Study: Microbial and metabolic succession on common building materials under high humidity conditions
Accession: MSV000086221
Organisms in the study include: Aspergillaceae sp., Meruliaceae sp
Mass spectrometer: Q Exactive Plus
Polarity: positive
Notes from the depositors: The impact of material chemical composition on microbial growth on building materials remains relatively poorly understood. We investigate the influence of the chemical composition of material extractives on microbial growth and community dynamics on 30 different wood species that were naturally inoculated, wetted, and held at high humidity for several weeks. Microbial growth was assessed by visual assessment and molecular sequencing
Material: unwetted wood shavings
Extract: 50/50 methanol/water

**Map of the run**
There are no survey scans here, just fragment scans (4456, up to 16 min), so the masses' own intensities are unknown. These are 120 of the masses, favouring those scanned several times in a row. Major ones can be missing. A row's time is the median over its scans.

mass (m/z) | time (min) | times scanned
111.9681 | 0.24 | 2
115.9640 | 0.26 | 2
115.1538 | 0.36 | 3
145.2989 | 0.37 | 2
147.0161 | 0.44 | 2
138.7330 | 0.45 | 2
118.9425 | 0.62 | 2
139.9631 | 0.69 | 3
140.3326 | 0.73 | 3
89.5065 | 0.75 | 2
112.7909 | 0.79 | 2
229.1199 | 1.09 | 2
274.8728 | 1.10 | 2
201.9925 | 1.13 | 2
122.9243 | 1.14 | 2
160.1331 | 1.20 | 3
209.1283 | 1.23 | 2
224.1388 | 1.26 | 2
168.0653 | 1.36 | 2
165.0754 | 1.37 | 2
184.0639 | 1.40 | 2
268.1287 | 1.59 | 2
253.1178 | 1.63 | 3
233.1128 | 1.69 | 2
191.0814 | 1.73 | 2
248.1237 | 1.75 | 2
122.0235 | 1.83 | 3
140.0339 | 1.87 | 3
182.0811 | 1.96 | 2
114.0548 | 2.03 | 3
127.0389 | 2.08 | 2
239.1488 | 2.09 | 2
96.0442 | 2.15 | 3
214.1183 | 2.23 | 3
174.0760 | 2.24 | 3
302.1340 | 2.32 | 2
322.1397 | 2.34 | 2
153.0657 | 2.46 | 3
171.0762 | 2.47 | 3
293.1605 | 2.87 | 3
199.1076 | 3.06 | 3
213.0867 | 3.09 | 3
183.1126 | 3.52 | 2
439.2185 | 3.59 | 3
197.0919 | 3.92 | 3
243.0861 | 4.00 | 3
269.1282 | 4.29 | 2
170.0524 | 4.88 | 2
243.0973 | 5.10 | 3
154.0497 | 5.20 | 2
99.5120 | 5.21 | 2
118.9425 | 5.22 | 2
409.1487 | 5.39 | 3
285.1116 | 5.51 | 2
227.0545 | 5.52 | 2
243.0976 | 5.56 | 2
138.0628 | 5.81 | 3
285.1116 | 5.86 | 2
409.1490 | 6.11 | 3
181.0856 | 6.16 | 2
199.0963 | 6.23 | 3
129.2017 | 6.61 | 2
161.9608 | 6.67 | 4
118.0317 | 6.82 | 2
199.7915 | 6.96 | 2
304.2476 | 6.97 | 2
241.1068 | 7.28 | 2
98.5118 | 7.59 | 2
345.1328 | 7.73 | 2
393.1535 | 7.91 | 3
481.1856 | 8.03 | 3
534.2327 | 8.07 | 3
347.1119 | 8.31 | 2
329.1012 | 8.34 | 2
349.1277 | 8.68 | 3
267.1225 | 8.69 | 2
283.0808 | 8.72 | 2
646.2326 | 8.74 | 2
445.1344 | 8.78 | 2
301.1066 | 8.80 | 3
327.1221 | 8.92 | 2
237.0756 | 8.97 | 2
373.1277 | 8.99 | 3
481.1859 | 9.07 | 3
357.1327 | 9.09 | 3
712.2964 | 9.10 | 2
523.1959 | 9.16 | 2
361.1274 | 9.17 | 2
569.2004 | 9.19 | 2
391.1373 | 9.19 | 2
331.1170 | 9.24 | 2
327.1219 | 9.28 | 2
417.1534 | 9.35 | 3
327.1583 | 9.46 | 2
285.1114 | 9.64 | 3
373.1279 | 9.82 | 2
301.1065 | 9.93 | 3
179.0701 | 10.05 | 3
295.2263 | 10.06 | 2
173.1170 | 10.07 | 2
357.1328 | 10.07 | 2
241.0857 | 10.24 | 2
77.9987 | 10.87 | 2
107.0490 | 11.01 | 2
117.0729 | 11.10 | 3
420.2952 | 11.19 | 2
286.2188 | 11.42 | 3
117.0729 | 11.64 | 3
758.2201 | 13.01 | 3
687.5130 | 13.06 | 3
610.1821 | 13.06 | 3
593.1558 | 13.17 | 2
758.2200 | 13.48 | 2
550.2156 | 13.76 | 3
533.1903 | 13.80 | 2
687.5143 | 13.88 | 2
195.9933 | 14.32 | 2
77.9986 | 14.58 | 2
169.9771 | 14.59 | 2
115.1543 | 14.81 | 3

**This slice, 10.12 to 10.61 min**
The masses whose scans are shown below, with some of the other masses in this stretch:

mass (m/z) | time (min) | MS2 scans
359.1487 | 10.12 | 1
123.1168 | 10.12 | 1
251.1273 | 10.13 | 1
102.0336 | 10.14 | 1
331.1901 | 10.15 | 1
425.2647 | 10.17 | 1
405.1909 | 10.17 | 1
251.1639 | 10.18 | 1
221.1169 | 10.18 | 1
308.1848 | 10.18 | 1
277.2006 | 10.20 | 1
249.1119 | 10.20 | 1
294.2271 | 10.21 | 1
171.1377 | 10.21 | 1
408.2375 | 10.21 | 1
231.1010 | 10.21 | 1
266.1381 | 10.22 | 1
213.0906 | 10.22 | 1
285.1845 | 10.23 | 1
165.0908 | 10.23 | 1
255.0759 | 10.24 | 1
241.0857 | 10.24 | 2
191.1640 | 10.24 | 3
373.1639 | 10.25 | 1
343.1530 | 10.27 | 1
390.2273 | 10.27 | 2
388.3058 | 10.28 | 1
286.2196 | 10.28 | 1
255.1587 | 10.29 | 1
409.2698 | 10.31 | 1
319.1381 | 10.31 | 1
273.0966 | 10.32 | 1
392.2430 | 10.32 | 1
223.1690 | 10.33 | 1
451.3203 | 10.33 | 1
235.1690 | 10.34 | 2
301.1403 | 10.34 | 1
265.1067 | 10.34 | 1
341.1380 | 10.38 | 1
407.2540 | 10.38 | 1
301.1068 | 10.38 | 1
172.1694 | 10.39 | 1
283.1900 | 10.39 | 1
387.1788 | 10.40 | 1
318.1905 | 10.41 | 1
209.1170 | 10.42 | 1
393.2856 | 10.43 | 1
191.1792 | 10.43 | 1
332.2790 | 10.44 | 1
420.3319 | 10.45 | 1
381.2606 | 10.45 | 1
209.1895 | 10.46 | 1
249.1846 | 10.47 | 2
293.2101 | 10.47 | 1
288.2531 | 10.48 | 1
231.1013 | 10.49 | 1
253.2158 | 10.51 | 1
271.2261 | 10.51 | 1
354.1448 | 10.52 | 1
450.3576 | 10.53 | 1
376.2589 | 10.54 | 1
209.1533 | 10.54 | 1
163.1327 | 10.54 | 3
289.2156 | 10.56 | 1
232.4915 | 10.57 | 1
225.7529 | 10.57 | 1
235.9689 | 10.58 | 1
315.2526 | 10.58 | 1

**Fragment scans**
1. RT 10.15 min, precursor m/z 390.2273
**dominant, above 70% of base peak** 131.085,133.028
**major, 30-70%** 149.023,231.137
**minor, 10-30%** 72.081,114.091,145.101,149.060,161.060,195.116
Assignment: The ion is C22H32NO5+. Likely class: Naphthofurans.
Peak formulas, by exact mass:
- 231.137: C15H19O2+
- 195.116: C15H15+
- 161.060: C10H9O2+
- 149.060: C9H9O2+
- 149.023: C8H5O3+
- 145.101: C11H13+
- 133.028: C8H5O2+
- 131.085: C10H11+
- 114.091: C6H12NO+
- 72.081: C4H10N+

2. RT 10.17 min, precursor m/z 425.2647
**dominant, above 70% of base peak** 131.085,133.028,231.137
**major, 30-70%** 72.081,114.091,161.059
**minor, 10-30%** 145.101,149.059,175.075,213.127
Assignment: Tentative: Berkedrimane B (C22H33NO6, [M+NH4]+), CC(=O)NC(C(=O)OC1CCC(C)(C)C2CC=C3C(=O)OCC3(O)C12C)C(C)C, or a close isomer. Belongs to Organoheterocyclic compounds > Naphthofurans.
Peak formulas, by exact mass:
- 231.137: C15H19O2+
- 213.127: C15H17O+
- 175.075: C11H11O2+
- 161.059: C10H9O2+
- 149.059: C9H9O2+
- 145.101: C11H13+
- 133.028: C8H5O2+
- 131.085: C10H11+
- 114.091: C6H12NO+
- 72.081: C4H10N+

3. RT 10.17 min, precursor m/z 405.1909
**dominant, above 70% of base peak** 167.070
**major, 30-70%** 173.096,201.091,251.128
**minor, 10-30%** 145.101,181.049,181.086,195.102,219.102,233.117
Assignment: Level 2: Fragransin B2 | C22H28O7 | [M+H]+ | COc1cc(C2OC(c3cc(OC)c(O)c(OC)c3)C(C)C2C)cc(OC)c1O. Belongs to Lignans, neolignans and related compounds / Furanoid lignans.
Peak formulas, by exact mass:
- 251.128: C14H19O4+ (*C1OC(c2cc(OC)c(O)c(OC)c2)C(C)C1C)
- 233.117: C14H17O3+
- 219.102: C13H15O3+
- 201.091: C13H13O2+
- 195.102: C11H15O3+
- 181.086: C10H13O3+
- 181.049: C9H9O4+
- 173.096: C12H13O+
- 167.070: C9H11O3+
- 145.101: C11H13+

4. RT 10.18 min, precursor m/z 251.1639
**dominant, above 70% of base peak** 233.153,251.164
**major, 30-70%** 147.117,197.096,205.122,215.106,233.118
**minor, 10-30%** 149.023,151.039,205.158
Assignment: The ion is C15H23O3+.
Peak formulas, by exact mass:
- 251.164: C15H23O3+ (precursor)
- 233.153: C15H21O2+ loss of H2O
- 205.158: C14H21O+ loss of CH2O2
- 205.122: C13H17O2+ loss of C2H6O
- 151.039: C8H7O3+
- 147.117: C11H15+

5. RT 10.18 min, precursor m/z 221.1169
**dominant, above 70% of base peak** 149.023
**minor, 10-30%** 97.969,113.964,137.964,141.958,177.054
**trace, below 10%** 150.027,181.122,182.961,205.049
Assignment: Best ion formula, uncertain: C13H17O3+.
Peak formulas, by exact mass:
- 177.054: C10H9O3+ loss of C3H8
- 149.023: C8H5O3+ loss of C5H12

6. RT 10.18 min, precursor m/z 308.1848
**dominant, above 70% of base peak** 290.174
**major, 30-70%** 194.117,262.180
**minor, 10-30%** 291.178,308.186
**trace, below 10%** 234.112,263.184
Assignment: C17H26NO4+; most likely C17H25NO4 as [M+H]+. No structure assigned.
Peak formulas, by exact mass:
- 308.186: C17H26NO4+ (precursor)
- 290.174: C17H24NO3+ loss of H2O
- 262.180: C16H24NO2+ loss of CH2O2
- 234.112: C13H16NO3+ loss of C4H10O
- 194.117: C11H16NO2+

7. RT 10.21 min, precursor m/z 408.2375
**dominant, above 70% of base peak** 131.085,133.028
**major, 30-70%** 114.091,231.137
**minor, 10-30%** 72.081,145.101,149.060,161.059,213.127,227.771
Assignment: Comes out with scan 2, and together they fit one molecule, C22H33NO6, as [M+NH4]+ there and [M+H]+ here. Formula C22H33NO6, ion [M+H]+. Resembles Berkedrimane B (CC(=O)NC(C(=O)OC1CCC(C)(C)C2CC=C3C(=O)OCC3(O)C12C)C(C)C) but not peak for peak; possibly an isomer. Belongs to Organoheterocyclic compounds / Naphthofurans.
Peak formulas, by exact mass:
- 231.137: C15H19O2+
- 213.127: C15H17O+
- 161.059: C10H9O2+
- 149.060: C9H9O2+
- 145.101: C11H13+
- 133.028: C8H5O2+
- 131.085: C10H11+
- 114.091: C6H12NO+
- 72.081: C4H10N+

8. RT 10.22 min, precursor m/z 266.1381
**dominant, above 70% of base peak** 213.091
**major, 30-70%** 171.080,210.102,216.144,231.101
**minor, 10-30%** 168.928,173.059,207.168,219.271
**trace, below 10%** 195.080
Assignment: The ion is C14H20NO4+. This ion alone may not settle the call.
Peak formulas, by exact mass:
- 231.101: C14H15O3+ loss of H2O + NH3
- 213.091: C14H13O2+ loss of 2 H2O + NH3
- 195.080: C14H11O+
- 173.059: C11H9O2+
- 171.080: C12H11O+

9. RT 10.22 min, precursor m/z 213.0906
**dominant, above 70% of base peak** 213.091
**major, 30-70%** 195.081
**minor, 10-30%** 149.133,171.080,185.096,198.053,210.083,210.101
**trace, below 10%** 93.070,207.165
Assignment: C14H13O2+; most likely C14H12O2 as [M+H]+. No structure assigned.

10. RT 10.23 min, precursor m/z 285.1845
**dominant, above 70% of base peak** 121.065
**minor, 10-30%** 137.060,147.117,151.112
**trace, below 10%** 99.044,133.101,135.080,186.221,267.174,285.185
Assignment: Tentative: Androsta-1,4-Dien-3,17-Dione (C19H24O2, [M+H]+), CC12C=CC(=O)C=C1CCC1C2CCC2(C)C(=O)CCC12, or a close isomer. Compound class: Lipids and lipid-like molecules > Steroids and steroid derivatives.
Peak formulas, by exact mass:
- 285.185: C19H25O2+ (precursor)
- 267.174: C19H23O+ loss of H2O
- 151.112: C10H15O+
- 147.117: C11H15+
- 135.080: C9H11O+
- 133.101: C10H13+
- 121.065: C8H9O+

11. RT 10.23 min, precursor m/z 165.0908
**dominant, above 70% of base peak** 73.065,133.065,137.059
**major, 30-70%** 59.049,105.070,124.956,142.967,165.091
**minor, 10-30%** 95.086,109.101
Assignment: The ion is C10H13O2+.
Peak formulas, by exact mass:
- 165.091: C10H13O2+ (precursor)
- 137.059: C8H9O2+ loss of C2H4
- 133.065: C9H9O+ loss of CH4O
- 109.101: C8H13+ loss of C2O2
- 105.070: C8H9+ loss of C2H4O2
- 95.086: C7H11+ loss of C3H2O2
- 73.065: C4H9O+ loss of C6H4O
- 59.049: C3H7O+

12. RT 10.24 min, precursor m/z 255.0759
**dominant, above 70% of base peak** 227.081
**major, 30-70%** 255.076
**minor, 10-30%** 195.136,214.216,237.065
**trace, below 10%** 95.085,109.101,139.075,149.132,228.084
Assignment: C14H11N2O3+; most likely C14H10N2O3 as [M+H]+. No structure assigned.
Peak formulas, by exact mass:
- 255.076: C14H11N2O3+ (precursor)
- 237.065: C14H9N2O2+ loss of H2O
- 227.081: C13H11N2O2+ loss of CO

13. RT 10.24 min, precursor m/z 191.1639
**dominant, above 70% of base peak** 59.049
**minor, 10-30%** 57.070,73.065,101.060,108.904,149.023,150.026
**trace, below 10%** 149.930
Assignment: C10H23O3+; most likely C10H22O3 as [M+H]+. No structure assigned. Likely class: Organooxygen compounds.
Candidates for C10H22O3 [M+H]+, with the chance of each:
- 1-(1-butoxypropan-2-yloxy)propan-2-ol, CCCCOCC(C)OCC(C)O 17%
- 3-(3-butoxypropoxy)propan-1-ol, CCCCOCCCOCCCO (in silico) 3%
- none of these 80%
Peak formulas, by exact mass:
- 101.060: C5H9O2+
- 73.065: C4H9O+
- 59.049: C3H7O+
- 57.070: C4H9+

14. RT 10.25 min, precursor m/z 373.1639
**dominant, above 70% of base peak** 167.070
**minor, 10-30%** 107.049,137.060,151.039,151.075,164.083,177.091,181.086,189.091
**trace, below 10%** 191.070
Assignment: The ion is C21H25O6+.
Peak formulas, by exact mass:
- 191.070: C11H11O3+
- 189.091: C12H13O2+
- 181.086: C10H13O3+
- 177.091: C11H13O2+
- 167.070: C9H11O3+
- 164.083: C10H12O2+•
- 151.075: C9H11O2+
- 151.039: C8H7O3+
- 137.060: C8H9O2+
- 107.049: C7H7O+

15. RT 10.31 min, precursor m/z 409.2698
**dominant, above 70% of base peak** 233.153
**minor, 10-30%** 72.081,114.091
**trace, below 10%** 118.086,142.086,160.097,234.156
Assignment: C22H37N2O5+; most likely C22H33NO5 as [M+NH4]+. No structure assigned.
Candidates for C22H33NO5 [M+NH4]+, with the chance of each:
- Purpuride, CC(=O)NC(C(=O)OC1CCC(C)(C)C2CCC3=C(COC3=O)C12C)C(C)C 24%
- none of these 76%
Peak formulas, by exact mass:
- 233.153: C15H21O2+
- 160.097: C7H14NO3+
- 142.086: C7H12NO2+
- 118.086: C5H12NO2+
- 114.091: C6H12NO+
- 72.081: C4H10N+

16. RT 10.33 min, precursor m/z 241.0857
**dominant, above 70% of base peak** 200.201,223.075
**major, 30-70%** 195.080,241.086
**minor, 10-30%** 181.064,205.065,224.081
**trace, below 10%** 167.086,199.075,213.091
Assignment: C15H13O3+; most likely C15H12O3 as [M+H]+. No structure assigned.
Candidates for C15H12O3 [M+H]+, with the chance of each:
- Xyloidone, CC1(C)C=CC2=C(O1)C(=O)c1ccccc1C2=O 27%
- CC=CC1CC2=C(O1)C(=O)c1ccccc1C2=O 8%
- CC1(C)C=CC2=C(O1)c1ccccc1C(=O)C2=O 5%
- CC12CC3=C(CC1O2)C(=O)c1ccccc1C3=O 4%
- C=C(C)C1(C)OC2=C1C(=O)c1ccccc1C2=O (in silico) 3%
- none of these 53%
Peak formulas, by exact mass:
- 241.086: C15H13O3+ (precursor)
- 223.075: C15H11O2+ loss of H2O
- 213.091: C14H13O2+ loss of CO
- 205.065: C15H9O+ loss of 2 H2O
- 199.075: C13H11O2+ loss of C2H2O
- 195.080: C14H11O+ loss of CH2O2
- 181.064: C13H9O+ loss of C2H4O2
- 167.086: C13H11+ loss of C2H2O3

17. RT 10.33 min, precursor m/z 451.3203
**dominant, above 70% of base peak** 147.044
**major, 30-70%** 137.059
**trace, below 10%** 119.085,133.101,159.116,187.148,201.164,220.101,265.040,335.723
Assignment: Best ion formula, uncertain: C30H43O3+.
Peak formulas, by exact mass:
- 201.164: C15H21+
- 187.148: C14H19+
- 159.116: C12H15+
- 147.044: C9H7O2+
- 137.059: C8H9O2+
- 133.101: C10H13+
- 119.085: C9H11+

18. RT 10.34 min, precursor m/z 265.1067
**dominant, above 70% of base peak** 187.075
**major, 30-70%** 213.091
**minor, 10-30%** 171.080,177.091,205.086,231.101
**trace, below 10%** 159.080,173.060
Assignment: The ion is C14H17O5+.
Peak formulas, by exact mass:
- 205.086: C12H13O3+ loss of C2H4O2
- 187.075: C12H11O2+ loss of C2H6O3
- 177.091: C11H13O2+ loss of C3H4O3
- 173.060: C11H9O2+ loss of C3H8O3
- 171.080: C12H11O+ loss of C2H6O4
- 159.080: C11H11O+

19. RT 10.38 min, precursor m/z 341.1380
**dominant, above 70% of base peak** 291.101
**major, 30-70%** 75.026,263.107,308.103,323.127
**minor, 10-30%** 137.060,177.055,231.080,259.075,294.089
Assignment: The ion is C20H21O5+.
Peak formulas, by exact mass:
- 323.127: C20H19O4+ loss of H2O
- 308.103: C19H16O4+•
- 294.089: C18H14O4+•
- 291.101: C19H15O3+
- 263.107: C18H15O2+ loss of C2H6O3
- 259.075: C18H11O2+
- 231.080: C17H11O+
- 177.055: C10H9O3+
- 137.060: C8H9O2+

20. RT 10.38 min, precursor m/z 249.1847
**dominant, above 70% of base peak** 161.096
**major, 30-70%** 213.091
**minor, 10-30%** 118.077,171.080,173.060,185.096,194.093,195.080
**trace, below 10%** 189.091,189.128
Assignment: The ion is C16H25O2+. May be an in-source fragment.
Peak formulas, by exact mass:
- 189.128: C13H17O+ loss of C3H8O
- 161.096: C11H13O+ loss of C5H12O
- 118.077: C9H10+•

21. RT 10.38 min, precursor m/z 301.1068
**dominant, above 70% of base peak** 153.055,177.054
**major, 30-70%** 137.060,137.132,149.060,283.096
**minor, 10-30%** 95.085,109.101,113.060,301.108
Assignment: C17H17O5+; most likely C17H16O5 as [M+H]+. No structure assigned.
Candidates for C17H16O5 [M+H]+, with the chance of each:
- Variabilin, COc1ccc2c(c1)OCC1(O)c3ccc(OC)cc3OC21 19%
- none of these 81%
Peak formulas, by exact mass:
- 301.108: C17H17O5+ (precursor)
- 283.096: C17H15O4+ loss of H2O
- 177.054: C10H9O3+
- 153.055: C8H9O3+
- 149.060: C9H9O2+
- 137.060: C8H9O2+
- 113.060: C6H9O2+
- 95.085: C7H11+

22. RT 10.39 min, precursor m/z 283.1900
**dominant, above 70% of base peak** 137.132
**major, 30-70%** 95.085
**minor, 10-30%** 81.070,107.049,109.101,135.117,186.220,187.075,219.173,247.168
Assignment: Best ion formula, uncertain: C16H27O4+.
Peak formulas, by exact mass:
- 247.168: C16H23O2+ loss of 2 H2O
- 219.173: C15H23O+ loss of CH2O2 + H2O
- 137.132: C10H17+
- 135.117: C10H15+
- 109.101: C8H13+
- 107.049: C7H7O+
- 95.085: C7H11+
- 81.070: C6H9+

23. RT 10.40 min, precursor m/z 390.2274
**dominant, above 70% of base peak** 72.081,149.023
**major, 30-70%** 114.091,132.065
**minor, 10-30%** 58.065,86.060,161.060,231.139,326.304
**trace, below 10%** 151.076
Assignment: The ion is C22H32NO5+.
Peak formulas, by exact mass:
- 161.060: C10H9O2+
- 149.023: C8H5O3+
- 132.065: C5H10NO3+
- 114.091: C6H12NO+
- 86.060: C4H8NO+
- 72.081: C4H10N+
- 58.065: C3H8N+

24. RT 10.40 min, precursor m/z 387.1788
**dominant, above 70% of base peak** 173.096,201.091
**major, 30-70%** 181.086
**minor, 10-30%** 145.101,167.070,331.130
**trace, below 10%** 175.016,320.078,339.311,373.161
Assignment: Best ion formula, uncertain: C22H27O6+.
Peak formulas, by exact mass:
- 201.091: C13H13O2+
- 181.086: C10H13O3+
- 173.096: C12H13O+
- 167.070: C9H11O3+
- 145.101: C11H13+

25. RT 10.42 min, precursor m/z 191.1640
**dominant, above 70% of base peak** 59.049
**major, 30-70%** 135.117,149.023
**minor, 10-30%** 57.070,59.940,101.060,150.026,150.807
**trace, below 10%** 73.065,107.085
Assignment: C10H23O3+; most likely C10H22O3 as [M+H]+. No structure assigned. Likely class: Organooxygen compounds.
Candidates for C10H22O3 [M+H]+, with the chance of each:
- 1-(1-butoxypropan-2-yloxy)propan-2-ol, CCCCOCC(C)OCC(C)O 17%
- 3-(3-butoxypropoxy)propan-1-ol, CCCCOCCCOCCCO (in silico) 3%
- none of these 80%
Peak formulas, by exact mass:
- 107.085: C8H11+
- 101.060: C5H9O2+
- 73.065: C4H9O+
- 59.049: C3H7O+
- 57.070: C4H9+

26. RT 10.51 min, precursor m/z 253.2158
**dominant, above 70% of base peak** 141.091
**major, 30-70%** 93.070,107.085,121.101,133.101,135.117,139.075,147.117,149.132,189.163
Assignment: The ion is C16H29O2+.
Peak formulas, by exact mass:
- 189.163: C14H21+
- 149.132: C11H17+
- 141.091: C8H13O2+
- 139.075: C8H11O2+
- 135.117: C10H15+
- 133.101: C10H13+
- 121.101: C9H13+
- 107.085: C8H11+
- 93.070: C7H9+

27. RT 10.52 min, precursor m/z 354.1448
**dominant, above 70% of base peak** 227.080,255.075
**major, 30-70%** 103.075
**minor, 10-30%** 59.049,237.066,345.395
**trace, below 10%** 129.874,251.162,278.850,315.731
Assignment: Best ion formula, uncertain: C19H20N3O4+.
Candidates for C19H19N3O4 [M+H]+, with the chance of each:
- CCOC(=O)c1c(C)nc(C)c(C(=O)OCCC#N)c1-c1cccnc1 14%
- Cc1nc(C)c(C(=O)OC(C)CCC#N)c(-c2cccnc2)c1C(=O)O 8%
- none of these 78%
Peak formulas, by exact mass:
- 255.075: C14H11N2O3+ loss of C5H9NO
- 237.066: C14H9N2O2+
- 227.080: C13H11N2O2+
- 103.075: C5H11O2+
- 59.049: C3H7O+

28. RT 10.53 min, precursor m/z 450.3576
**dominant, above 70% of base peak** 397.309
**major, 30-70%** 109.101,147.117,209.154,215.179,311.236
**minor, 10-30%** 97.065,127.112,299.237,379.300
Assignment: C27H48NO4+; most likely C27H44O4 as [M+NH4]+. No structure assigned. Likely class: Steroids and steroid derivatives.
Candidates for C27H44O4 [M+NH4]+, with the chance of each:
- Calcitetrol, C=C1C(=CC=C2CCCC3(C)C2CCC3C(C)CCC(O)C(C)(C)O)CC(O)CC1O 31%
- 1alpha,23S,25-trihydroxycholecalciferol, C=C1C(=CC=C2CCCC3(C)C2CCC3C(C)CC(O)CC(C)(C)O)CC(O)CC1O 12%
- C=C1C(=CC=C2CCCC3(C)C2CCC3C(C)(O)CC(O)CC(C)C)CC(O)CC1O 9%
- none of these 48%
Peak formulas, by exact mass:
- 397.309: C27H41O2+ loss of 2 H2O + NH3
- 379.300: C27H39O+
- 215.179: C16H23+
- 209.154: C13H21O2+
- 147.117: C11H15+
- 127.112: C8H15O+
- 109.101: C8H13+
- 97.065: C6H9O+

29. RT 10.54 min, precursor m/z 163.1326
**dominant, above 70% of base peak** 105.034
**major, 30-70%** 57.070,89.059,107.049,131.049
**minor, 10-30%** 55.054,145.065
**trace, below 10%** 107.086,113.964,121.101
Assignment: C8H19O3+; most likely C8H18O3 as [M+H]+. No structure assigned. Some main peaks are unassigned, so the spectrum may be mixed.

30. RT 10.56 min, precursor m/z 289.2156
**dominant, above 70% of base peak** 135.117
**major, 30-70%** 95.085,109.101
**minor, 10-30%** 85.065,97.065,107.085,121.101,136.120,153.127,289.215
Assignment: The ion is C19H29O2+.
Peak formulas, by exact mass:
- 289.215: C19H29O2+ (precursor)
- 153.127: C10H17O+
- 135.117: C10H15+
- 121.101: C9H13+
- 109.101: C8H13+
- 107.085: C8H11+
- 97.065: C6H9O+
- 95.085: C7H11+
- 85.065: C5H9O+

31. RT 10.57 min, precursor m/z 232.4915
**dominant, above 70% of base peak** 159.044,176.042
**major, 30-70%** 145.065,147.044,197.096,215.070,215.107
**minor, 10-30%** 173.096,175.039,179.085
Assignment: Unassigned.

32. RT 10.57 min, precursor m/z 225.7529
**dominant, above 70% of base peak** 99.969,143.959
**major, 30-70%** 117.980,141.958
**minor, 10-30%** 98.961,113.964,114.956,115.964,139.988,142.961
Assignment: Likely inorganic or metal-containing ion.

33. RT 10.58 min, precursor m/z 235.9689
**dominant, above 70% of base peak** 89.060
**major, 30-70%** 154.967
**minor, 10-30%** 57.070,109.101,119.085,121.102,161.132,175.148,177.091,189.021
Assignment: No confident match or formula.

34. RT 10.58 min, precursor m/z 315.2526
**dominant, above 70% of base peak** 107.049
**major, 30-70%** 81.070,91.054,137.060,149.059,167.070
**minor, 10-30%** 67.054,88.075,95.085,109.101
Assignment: C18H35O4+; most likely C18H34O4 as [M+H]+. No structure assigned. Likely class: Fatty Acyls.
Peak formulas, by exact mass:
- 137.060: C8H9O2+
- 109.101: C8H13+
- 107.049: C7H7O+
- 95.085: C7H11+
- 91.054: C7H7+
- 81.070: C6H9+
- 67.054: C5H7+

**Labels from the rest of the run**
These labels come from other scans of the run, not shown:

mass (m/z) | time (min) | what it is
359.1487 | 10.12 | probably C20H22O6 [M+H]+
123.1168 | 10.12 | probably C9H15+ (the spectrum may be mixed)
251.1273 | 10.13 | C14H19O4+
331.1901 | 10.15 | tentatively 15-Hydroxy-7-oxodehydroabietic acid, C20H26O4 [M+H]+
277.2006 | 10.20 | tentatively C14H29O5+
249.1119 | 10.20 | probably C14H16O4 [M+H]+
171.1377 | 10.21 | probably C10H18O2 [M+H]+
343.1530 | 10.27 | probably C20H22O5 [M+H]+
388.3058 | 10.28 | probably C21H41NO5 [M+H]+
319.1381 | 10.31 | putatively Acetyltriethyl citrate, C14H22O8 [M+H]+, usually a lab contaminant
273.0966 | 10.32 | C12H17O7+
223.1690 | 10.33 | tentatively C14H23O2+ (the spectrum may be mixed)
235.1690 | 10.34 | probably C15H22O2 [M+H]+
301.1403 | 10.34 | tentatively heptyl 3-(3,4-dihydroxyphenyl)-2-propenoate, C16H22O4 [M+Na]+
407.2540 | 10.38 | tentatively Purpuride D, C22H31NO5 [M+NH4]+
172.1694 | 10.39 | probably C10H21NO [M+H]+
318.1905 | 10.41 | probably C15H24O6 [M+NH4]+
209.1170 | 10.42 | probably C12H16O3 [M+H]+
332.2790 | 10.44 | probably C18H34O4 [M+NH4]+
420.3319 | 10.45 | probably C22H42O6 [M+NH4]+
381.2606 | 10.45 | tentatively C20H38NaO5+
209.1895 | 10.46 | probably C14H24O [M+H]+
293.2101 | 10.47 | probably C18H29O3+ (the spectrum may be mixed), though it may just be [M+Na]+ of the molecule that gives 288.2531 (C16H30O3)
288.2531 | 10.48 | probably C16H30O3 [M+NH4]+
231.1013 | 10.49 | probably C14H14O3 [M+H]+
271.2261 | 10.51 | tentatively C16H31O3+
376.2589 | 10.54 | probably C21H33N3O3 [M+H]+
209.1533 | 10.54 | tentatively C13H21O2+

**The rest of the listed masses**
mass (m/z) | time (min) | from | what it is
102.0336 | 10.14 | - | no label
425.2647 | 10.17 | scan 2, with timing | probably [M+NH4]+ of the molecule that gives 408.2375 (tentatively Berkedrimane B or an isomer)
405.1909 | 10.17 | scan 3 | putatively Fragransin B2, C22H28O7 [M+H]+
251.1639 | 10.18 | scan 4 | C15H23O3+
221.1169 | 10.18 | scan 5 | tentatively C13H17O3+
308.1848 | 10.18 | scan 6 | probably C17H25NO4 [M+H]+
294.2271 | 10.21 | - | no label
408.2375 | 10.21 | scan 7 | tentatively Berkedrimane B or an isomer, C22H33NO6 [M+H]+
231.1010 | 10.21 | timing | probably [M+H-H2O]+ of the molecule that gives 249.1119 (C14H16O4)
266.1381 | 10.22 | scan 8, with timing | probably [M+NH4]+ of the molecule that gives 249.1119 (C14H16O4)
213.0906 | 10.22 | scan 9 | probably C14H12O2 [M+H]+
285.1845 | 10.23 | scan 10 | tentatively Androsta-1,4-Dien-3,17-Dione or an isomer, C19H24O2 [M+H]+
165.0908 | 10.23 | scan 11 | C10H13O2+
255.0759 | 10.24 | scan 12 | probably C14H10N2O3 [M+H]+
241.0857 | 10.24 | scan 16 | probably C15H12O3 [M+H]+
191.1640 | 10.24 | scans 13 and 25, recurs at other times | probably C10H22O3 [M+H]+ (perhaps background, or a peak's tail)
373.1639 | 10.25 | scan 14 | C21H25O6+
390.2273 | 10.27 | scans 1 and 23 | C22H32NO5+
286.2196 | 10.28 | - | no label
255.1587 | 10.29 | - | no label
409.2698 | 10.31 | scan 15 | probably C22H33NO5 [M+NH4]+
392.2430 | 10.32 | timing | probably [M+H]+ of the molecule that gives 409.2698 (C22H33NO5)
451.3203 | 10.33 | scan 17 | tentatively C30H43O3+
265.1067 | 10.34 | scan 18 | C14H17O5+
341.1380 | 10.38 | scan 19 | C20H21O5+
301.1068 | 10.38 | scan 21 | probably C17H16O5 [M+H]+
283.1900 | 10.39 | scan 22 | tentatively C16H27O4+
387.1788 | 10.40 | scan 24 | tentatively C22H27O6+
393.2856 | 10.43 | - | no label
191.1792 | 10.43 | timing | probably [M+H-H2O]+ of the molecule that gives 209.1895 (C14H24O)
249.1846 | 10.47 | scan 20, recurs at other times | C16H25O2+ (perhaps background, or a peak's tail)
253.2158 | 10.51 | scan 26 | C16H29O2+
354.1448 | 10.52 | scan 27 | tentatively C19H20N3O4+
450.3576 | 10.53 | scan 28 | probably C27H44O4 [M+NH4]+
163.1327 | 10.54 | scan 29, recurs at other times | probably C8H18O3 [M+H]+ (the spectrum may be mixed) (perhaps background, or a peak's tail)
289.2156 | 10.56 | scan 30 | C19H29O2+
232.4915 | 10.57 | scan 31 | no label
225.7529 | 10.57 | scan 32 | probably an inorganic or metal-containing ion
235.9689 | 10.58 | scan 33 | no label
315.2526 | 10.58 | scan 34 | probably C18H34O4 [M+H]+

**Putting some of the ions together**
- At 10.20 min, 3 masses probably come from one molecule, C14H16O4: 249.1119 [M+H]+, 266.1381 [M+NH4]+ and 231.1010 [M+H-H2O]+.
- At 10.21 min, 2 masses probably come from one molecule, tentatively Berkedrimane B or an isomer (C22H33NO6): 408.2375 [M+H]+ and 425.2647 [M+NH4]+.
- At 10.31 min, 2 masses probably come from one molecule, C22H33NO5: 409.2698 [M+NH4]+ and 392.2430 [M+H]+.
- At 10.46 min, 2 masses probably come from one molecule, C14H24O: 209.1895 [M+H]+ and 191.1792 [M+H-H2O]+.